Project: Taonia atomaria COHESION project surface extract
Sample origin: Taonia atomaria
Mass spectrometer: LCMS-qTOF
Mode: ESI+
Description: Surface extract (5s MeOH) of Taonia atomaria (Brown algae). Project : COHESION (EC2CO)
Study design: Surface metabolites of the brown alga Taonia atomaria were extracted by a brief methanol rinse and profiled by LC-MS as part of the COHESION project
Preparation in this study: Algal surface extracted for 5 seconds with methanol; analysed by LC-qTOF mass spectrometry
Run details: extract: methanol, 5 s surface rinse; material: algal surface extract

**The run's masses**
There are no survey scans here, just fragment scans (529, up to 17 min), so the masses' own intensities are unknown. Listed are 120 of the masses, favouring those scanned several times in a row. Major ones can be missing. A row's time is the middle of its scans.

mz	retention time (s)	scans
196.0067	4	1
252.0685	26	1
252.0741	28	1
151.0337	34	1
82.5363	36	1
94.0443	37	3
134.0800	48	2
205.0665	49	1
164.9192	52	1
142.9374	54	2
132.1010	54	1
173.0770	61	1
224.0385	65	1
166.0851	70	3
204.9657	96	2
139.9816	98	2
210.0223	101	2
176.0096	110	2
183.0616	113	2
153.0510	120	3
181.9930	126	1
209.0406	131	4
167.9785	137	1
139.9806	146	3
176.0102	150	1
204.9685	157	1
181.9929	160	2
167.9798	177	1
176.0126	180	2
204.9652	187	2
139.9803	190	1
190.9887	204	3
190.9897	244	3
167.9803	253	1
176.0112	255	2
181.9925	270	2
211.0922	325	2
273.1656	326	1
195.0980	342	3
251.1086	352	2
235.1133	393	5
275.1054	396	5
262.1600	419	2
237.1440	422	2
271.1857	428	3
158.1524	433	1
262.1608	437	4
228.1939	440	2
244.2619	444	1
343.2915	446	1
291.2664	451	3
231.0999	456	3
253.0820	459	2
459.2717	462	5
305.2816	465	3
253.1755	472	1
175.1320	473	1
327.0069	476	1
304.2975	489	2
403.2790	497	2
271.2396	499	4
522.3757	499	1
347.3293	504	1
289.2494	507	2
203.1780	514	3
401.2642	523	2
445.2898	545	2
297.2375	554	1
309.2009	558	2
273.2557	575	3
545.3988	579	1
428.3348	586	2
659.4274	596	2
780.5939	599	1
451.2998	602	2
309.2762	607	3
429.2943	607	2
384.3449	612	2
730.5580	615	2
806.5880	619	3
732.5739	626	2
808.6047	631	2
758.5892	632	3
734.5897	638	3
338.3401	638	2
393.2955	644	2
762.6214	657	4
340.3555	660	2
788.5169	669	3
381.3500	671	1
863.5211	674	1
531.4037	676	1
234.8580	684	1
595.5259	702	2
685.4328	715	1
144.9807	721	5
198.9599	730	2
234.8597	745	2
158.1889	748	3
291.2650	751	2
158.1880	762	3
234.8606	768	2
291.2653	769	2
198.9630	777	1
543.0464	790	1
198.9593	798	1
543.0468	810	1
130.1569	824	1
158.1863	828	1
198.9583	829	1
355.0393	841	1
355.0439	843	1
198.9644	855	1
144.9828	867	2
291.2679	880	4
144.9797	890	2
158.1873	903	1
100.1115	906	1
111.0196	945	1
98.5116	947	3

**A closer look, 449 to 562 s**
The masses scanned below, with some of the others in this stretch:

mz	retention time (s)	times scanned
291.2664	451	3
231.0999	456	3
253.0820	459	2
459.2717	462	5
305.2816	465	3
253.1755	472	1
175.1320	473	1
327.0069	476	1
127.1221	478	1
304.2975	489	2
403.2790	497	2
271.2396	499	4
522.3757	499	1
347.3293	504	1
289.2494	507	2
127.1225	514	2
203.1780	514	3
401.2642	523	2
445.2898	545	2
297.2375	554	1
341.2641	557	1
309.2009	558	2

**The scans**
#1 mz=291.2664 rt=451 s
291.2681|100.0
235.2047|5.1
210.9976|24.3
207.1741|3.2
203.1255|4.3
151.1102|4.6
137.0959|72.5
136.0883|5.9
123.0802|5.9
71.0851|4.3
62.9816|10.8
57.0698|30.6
Best ion formula, uncertain: C20H35O+. A better scan would help confirm this. Estimated probability 0.77.
Peak formulas, by exact mass:
291.2681 C20H35O+ (precursor)
235.2047 C16H27O+ loss of C4H8
207.1741 C14H23O+ loss of C6H12
137.0959 C9H13O+
123.0802 C8H11O+
71.0851 C5H11+
57.0698 C4H9+

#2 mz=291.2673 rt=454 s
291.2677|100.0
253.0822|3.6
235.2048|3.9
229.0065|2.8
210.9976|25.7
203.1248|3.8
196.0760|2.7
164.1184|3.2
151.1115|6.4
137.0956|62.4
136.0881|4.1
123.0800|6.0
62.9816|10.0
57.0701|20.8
Best ion formula, uncertain: C20H35O+. A better scan would help confirm this. Estimated probability 0.58.
Peak formulas, by exact mass:
291.2677 C20H35O+ (precursor)
235.2048 C16H27O+ loss of C4H8
151.1115 C10H15O+
137.0956 C9H13O+
123.0800 C8H11O+
57.0701 C4H9+

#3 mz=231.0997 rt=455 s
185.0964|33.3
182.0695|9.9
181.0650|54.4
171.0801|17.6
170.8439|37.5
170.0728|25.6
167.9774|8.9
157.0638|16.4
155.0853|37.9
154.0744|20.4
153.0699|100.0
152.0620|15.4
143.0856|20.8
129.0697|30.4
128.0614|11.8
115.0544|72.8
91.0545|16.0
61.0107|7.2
C14H14O3, [M+H]+: Kawain or an isomer (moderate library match). C1C(OC)=CC(=O)OC1C=Cc1ccccc1.
Peak formulas, by exact mass:
185.0964 C13H13O+ loss of CH2O2
181.0650 C13H9O+
171.0801 C12H11O+ loss of C2H4O2
170.0728 C12H10O+•
157.0638 C11H9O+ loss of C3H6O2
155.0853 C12H11+ loss of C2H4O3
153.0699 C12H9+ loss of C2H6O3
152.0620 C12H8+•
143.0856 C11H11+ loss of C3H4O3
129.0697 C10H9+
128.0614 C10H8+•
115.0544 C9H7+
91.0545 C7H7+

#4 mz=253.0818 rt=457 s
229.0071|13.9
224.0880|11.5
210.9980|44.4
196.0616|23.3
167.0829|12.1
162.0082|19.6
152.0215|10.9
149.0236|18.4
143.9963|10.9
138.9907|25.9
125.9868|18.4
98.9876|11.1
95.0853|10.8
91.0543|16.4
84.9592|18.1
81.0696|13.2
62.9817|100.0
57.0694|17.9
Comes out with scan 3, and the two masses fit one molecule, C14H14O3, as [M+H]+ there and [M+Na]+ here. The ion is then C14H14NaO3+.

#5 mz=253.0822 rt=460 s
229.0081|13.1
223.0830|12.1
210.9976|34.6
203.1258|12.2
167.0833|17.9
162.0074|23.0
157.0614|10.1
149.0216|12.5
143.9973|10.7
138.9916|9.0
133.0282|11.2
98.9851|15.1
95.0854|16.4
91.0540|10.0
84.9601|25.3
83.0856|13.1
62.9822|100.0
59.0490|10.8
Appears at about the same time as scan 3, and the two masses fit one molecule, C14H14O3, as [M+H]+ there and [M+Na]+ here. The ion is then C14H14NaO3+.

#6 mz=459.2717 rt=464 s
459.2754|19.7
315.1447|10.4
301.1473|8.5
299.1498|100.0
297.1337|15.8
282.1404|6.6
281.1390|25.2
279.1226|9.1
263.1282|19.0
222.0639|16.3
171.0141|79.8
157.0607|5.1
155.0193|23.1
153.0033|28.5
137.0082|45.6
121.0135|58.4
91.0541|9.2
By mass alone: 157.0607 C6H9N2O3+, 91.0541 C7H7+. No formula scored well. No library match.

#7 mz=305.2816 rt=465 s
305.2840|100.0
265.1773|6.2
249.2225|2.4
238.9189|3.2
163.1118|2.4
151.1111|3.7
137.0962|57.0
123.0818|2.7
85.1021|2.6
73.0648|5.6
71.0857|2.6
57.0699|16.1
Ion C21H37O+, likely [M+H]+ of C21H36O; structure open. Estimated probability 0.76.
Peak formulas, by exact mass:
305.2840 C21H37O+ (precursor)
249.2225 C17H29O+ loss of C4H8
163.1118 C11H15O+
151.1111 C10H15O+
137.0962 C9H13O+
85.1021 C6H13+
73.0648 C4H9O+
71.0857 C5H11+
57.0699 C4H9+

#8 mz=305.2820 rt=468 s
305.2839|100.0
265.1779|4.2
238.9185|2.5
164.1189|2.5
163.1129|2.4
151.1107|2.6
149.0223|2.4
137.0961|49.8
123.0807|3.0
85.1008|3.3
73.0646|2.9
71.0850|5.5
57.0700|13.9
Ion C21H37O+, likely [M+H]+ of C21H36O; structure open. Estimated probability 0.75.
Peak formulas, by exact mass:
305.2839 C21H37O+ (precursor)
137.0961 C9H13O+
123.0807 C8H11O+
85.1008 C6H13+
73.0646 C4H9O+
71.0850 C5H11+
57.0700 C4H9+

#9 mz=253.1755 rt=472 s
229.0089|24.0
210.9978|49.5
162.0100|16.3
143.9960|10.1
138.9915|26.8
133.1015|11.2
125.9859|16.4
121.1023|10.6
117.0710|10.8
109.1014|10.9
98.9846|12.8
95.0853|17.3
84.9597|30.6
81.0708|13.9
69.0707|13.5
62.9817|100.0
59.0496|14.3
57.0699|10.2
By mass alone: 133.1015 C10H13+, 109.1014 C8H13+, 81.0708 C6H9+, 69.0707 C5H9+, 59.0496 C3H7O+, 57.0699 C4H9+. No formula scored well. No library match.

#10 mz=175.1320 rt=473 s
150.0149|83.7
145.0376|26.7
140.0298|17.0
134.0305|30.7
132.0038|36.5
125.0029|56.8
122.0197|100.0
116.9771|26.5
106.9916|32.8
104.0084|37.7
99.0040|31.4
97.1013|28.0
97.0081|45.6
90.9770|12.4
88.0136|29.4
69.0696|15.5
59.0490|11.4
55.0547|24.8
Best ion formula, uncertain: C9H19O3+. This spectrum alone may not be enough to confirm it. Some main peaks are unassigned, so the spectrum may be mixed.

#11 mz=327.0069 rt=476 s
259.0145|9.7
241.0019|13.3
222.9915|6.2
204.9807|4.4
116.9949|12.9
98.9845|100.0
Best ion formula, uncertain: C9H19Cl3O4P+.

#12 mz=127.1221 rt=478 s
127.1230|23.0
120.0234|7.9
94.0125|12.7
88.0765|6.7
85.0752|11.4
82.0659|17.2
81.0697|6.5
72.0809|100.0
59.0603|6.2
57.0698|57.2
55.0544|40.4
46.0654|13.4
Ion C7H15N2+, likely [M+H]+ of C7H14N2; structure open. Estimated probability 0.94.
Peak formulas, by exact mass:
127.1230 C7H15N2+ (precursor)
85.0752 C4H9N2+ loss of C3H6
82.0659 C5H8N+ loss of C2H7N
81.0697 C6H9+ loss of CH6N2
72.0809 C4H10N+ loss of C3H5N
59.0603 C2H7N2+ loss of C5H8
57.0698 C4H9+ loss of C3H6N2
55.0544 C4H7+ loss of C3H8N2
46.0654 C2H8N+ loss of C5H7N
Ranked candidates for C7H14N2 [M+H]+:
N'-butyl-N-ethylmethanediimine, CCCCN=C=NCC (0.06)
CCN=C=NCC(C)C (in silico) (0.06)
N-butan-2-ylidene-N'-ethylmethanimidamide, CCN=CN=C(C)CC (0.03)
N'-tert-butyl-N-ethylmethanediimine, CCN=C=NC(C)(C)C (0.03)
not listed (0.82)

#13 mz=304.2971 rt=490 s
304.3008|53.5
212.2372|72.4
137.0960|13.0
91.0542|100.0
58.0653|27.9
[M]+ of C21H38N: Benzododecinium, CCCCCCCCCCCC[N+](C)(C)Cc1ccccc1, or an isomer much like it. Estimated probability 0.93.
Peak formulas, by exact mass:
304.3008 C21H38N+ (precursor)
212.2372 C14H30N+ loss of C7H8
91.0542 C7H7+
58.0653 C3H8N+

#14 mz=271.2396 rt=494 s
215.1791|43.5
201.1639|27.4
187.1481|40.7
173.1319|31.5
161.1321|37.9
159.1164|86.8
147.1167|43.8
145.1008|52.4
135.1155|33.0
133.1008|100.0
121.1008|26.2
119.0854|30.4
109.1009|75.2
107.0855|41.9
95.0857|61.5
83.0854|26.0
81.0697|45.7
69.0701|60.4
Composition C20H31+; not identified further. A better scan would help confirm this. Estimated probability 0.97.
Peak formulas, by exact mass:
215.1791 C16H23+ loss of C4H8
201.1639 C15H21+ loss of C5H10
187.1481 C14H19+ loss of C6H12
173.1319 C13H17+ loss of C7H14
161.1321 C12H17+
159.1164 C12H15+
147.1167 C11H15+
145.1008 C11H13+
133.1008 C10H13+
121.1008 C9H13+
119.0854 C9H11+
109.1009 C8H13+
107.0855 C8H11+
95.0857 C7H11+
83.0854 C6H11+
81.0697 C6H9+
69.0701 C5H9+

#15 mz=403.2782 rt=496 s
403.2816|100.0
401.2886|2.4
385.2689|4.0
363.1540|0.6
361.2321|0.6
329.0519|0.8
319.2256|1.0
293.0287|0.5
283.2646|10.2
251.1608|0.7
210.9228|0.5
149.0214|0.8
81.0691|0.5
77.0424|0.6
Losses from the precursor: H2O to 385.2689. Ranked ion formulas (unconfirmed): C20H39N2O6+, score 0.86. If right, neutral C20H38N2O6, [M+H]+. Assuming C20H39N2O6+: fragments: 385.2689 C20H37N2O5+, 361.2321 C17H33N2O6+, 283.2646 C18H35O2+, 251.1608 C10H23N2O5+, 81.0691 C6H9+. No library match.

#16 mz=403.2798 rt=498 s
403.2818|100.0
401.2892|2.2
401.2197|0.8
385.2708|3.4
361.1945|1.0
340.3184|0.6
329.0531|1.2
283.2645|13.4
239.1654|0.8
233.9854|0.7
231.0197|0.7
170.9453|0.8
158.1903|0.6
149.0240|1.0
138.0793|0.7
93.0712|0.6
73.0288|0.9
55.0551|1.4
Losses from the precursor: H2O to 385.2708. Ranked ion formulas (unconfirmed): C25H39O4+, score 0.73; C20H39N2O6+, score 0.12. Assuming C25H39O4+: assigned product ions: 283.2645 C18H35O2+, 239.1654 C14H23O3+, 149.0240 C8H5O3+, 73.0288 C3H5O2+, 55.0551 C4H7+. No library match.

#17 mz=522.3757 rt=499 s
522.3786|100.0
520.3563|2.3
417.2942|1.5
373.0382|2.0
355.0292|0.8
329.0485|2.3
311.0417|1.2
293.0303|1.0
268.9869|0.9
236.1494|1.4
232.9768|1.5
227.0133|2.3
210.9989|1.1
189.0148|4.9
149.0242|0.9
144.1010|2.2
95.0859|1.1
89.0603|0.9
LDGTS 20:4, C30H51NO6, [M+H]+; lyso-DGTS or lyso-DGTA betaine lipid by its class-specific fragments. The chain is known only by its carbons and double bonds.
Peak formulas, by exact mass:
522.3786 C30H52NO6+ (precursor)
236.1494 C10H22NO5+
149.0242 C8H5O3+
144.1010 C7H14NO2+
95.0859 C7H11+

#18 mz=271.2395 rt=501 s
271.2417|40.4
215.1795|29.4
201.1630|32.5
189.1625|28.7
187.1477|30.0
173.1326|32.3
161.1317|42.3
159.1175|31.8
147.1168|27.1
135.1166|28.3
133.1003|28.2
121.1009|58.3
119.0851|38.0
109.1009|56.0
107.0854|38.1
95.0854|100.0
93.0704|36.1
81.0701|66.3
Composition C20H31+; not identified further. Estimated probability 1.00.
Peak formulas, by exact mass:
271.2417 C20H31+ (precursor)
215.1795 C16H23+ loss of C4H8
201.1630 C15H21+ loss of C5H10
187.1477 C14H19+ loss of C6H12
173.1326 C13H17+ loss of C7H14
161.1317 C12H17+
159.1175 C12H15+
147.1168 C11H15+
135.1166 C10H15+
133.1003 C10H13+
121.1009 C9H13+
119.0851 C9H11+
109.1009 C8H13+
107.0854 C8H11+
95.0854 C7H11+
93.0704 C7H9+
81.0701 C6H9+

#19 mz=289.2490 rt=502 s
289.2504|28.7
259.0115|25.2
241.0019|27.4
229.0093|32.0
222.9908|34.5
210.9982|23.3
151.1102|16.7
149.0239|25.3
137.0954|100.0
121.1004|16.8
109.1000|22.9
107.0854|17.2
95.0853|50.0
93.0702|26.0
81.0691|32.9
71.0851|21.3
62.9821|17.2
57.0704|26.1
Composition C20H33O+; not identified further. Estimated probability 0.99.
Peak formulas, by exact mass:
289.2504 C20H33O+ (precursor)
137.0954 C9H13O+
121.1004 C9H13+
107.0854 C8H11+
95.0853 C7H11+
93.0702 C7H9+
81.0691 C6H9+
71.0851 C5H11+
57.0704 C4H9+

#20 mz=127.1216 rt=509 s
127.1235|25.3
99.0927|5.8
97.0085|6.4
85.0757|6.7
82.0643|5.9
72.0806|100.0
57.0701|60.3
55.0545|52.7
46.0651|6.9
Ion C7H15N2+, likely [M+H]+ of C7H14N2; structure open. Estimated probability 0.96.
Peak formulas, by exact mass:
127.1235 C7H15N2+ (precursor)
99.0927 C5H11N2+ loss of C2H4
85.0757 C4H9N2+ loss of C3H6
82.0643 C5H8N+ loss of C2H7N
72.0806 C4H10N+ loss of C3H5N
57.0701 C4H9+ loss of C3H6N2
55.0545 C4H7+ loss of C3H8N2
46.0651 C2H8N+ loss of C5H7N
Ranked candidates for C7H14N2 [M+H]+:
N'-butyl-N-ethylmethanediimine, CCCCN=C=NCC (0.06)
CCN=C=NCC(C)C (in silico) (0.06)
N-butan-2-ylidene-N'-ethylmethanimidamide, CCN=CN=C(C)CC (0.03)
N'-tert-butyl-N-ethylmethanediimine, CCN=C=NC(C)(C)C (0.03)
not listed (0.82)

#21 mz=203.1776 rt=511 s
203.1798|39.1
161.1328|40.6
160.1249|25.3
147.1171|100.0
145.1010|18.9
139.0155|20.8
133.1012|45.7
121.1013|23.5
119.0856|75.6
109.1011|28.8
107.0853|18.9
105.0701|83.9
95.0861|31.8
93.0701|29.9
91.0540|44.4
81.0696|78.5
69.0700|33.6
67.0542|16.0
Composition C15H23+; not identified further. Estimated probability 1.00.
Peak formulas, by exact mass:
203.1798 C15H23+ (precursor)
161.1328 C12H17+ loss of C3H6
160.1249 C12H16+•
147.1171 C11H15+ loss of C4H8
145.1010 C11H13+ loss of C4H10
133.1012 C10H13+ loss of C5H10
121.1013 C9H13+ loss of C6H10
119.0856 C9H11+ loss of C6H12
109.1011 C8H13+ loss of C7H10
107.0853 C8H11+ loss of C7H12
105.0701 C8H9+ loss of C7H14
95.0861 C7H11+
93.0701 C7H9+
91.0540 C7H7+
81.0696 C6H9+
69.0700 C5H9+
67.0542 C5H7+

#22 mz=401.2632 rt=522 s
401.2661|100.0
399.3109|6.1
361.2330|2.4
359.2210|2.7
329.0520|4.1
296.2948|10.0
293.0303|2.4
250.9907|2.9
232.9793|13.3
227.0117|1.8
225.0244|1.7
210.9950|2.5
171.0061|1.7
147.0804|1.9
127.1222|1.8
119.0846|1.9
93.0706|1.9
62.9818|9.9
By mass alone: 127.1222 C7H15N2+, 93.0706 C7H9+. No formula scored well. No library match.

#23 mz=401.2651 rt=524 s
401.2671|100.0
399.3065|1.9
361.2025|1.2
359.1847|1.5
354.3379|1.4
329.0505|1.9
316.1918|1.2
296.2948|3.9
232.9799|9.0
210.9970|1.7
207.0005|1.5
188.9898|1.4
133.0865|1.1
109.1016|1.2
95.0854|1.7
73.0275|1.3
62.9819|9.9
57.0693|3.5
By mass alone: 133.0865 C6H13O3+, 109.1016 C8H13+, 95.0854 C7H11+, 73.0275 C3H5O2+, 57.0693 C4H9+. No formula scored well. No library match.

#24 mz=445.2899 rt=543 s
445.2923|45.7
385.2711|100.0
Best ion formula, uncertain: C25H42NaO5+. Estimated probability 0.85.
Peak formulas, by exact mass:
445.2923 C25H42NaO5+ (precursor)
385.2711 C23H38NaO3+ loss of C2H4O2

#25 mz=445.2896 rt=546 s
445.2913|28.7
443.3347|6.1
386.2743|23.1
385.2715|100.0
Ion C25H42NaO5+, likely [M+Na]+ of C25H42O5; structure open. Estimated probability 0.99.
Peak formulas, by exact mass:
445.2913 C25H42NaO5+ (precursor)
385.2715 C23H38NaO3+ loss of C2H4O2

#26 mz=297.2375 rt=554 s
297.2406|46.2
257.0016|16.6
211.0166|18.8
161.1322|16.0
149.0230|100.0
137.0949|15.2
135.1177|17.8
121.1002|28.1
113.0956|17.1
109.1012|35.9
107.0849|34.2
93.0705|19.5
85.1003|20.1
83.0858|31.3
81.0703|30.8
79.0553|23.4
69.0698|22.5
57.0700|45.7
By mass alone: 135.1177 C10H15+, 109.1012 C8H13+, 93.0705 C7H9+, 85.1003 C6H13+, 83.0858 C6H11+, 81.0703 C6H9+, 69.0698 C5H9+, 57.0700 C4H9+. No formula scored well. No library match.

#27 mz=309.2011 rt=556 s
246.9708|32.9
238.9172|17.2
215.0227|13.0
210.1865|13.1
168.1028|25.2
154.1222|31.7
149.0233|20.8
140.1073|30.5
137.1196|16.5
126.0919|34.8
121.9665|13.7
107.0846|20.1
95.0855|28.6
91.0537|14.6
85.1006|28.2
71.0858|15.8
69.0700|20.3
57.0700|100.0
Best ion formula, uncertain: C16H30NaO4+. This spectrum alone may not be enough to confirm it.

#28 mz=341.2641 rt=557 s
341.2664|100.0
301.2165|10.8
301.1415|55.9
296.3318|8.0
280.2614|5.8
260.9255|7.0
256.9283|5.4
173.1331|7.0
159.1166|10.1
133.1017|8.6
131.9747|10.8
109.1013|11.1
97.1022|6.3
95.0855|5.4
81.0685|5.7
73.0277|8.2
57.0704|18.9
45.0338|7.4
By mass alone: 133.1017 C10H13+, 109.1013 C8H13+, 95.0855 C7H11+, 73.0277 C3H5O2+, 57.0704 C4H9+, 45.0338 C2H5O+. No formula scored well. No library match.

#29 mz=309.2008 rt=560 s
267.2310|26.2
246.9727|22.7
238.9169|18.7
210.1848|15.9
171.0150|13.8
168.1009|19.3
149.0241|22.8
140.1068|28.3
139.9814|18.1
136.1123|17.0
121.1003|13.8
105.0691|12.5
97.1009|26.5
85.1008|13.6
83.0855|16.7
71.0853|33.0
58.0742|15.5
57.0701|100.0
By mass alone: 136.1123 C9H14N+, 105.0691 C8H9+, 97.1009 C7H13+, 85.1008 C6H13+, 83.0855 C6H11+, 71.0853 C5H11+, 57.0701 C4H9+. Ranked ion formulas (unconfirmed): C13H29N2O6+, score 0.08. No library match.

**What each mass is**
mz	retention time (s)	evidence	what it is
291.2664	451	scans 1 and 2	tentatively C20H35O+
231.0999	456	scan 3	tentatively Kawain or an isomer, C14H14O3 [M+H]+
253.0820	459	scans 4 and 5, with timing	probably [M+Na]+ of the molecule that gives 231.0999 (tentatively Kawain or an isomer)
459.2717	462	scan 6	no label
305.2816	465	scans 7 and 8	probably C21H36O [M+H]+
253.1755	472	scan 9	no label
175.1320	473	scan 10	tentatively C9H19O3+ (the spectrum may be mixed)
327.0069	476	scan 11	tentatively C9H19Cl3O4P+
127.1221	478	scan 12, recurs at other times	probably C7H14N2 [M+H]+ (perhaps background, or a peak's tail)
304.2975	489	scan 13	Benzododecinium or an isomer, C21H38N [M]+, usually a lab contaminant
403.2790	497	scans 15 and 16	no label
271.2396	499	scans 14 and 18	probably C20H31+
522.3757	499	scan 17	LDGTS 20:4, C30H51NO6 [M+H]+
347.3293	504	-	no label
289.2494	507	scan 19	C20H33O+
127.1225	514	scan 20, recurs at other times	probably C7H14N2 [M+H]+ (perhaps background, or a peak's tail)
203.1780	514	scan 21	C15H23+
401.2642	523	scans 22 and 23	no label
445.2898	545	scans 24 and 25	probably C25H42O5 [M+Na]+
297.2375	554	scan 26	no label
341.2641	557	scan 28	no label
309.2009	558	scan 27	tentatively C16H30NaO4+

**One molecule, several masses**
- At 456 s, 2 masses probably come from one molecule, tentatively Kawain or an isomer (C14H14O3): 231.0999 [M+H]+ and 253.0820 [M+Na]+.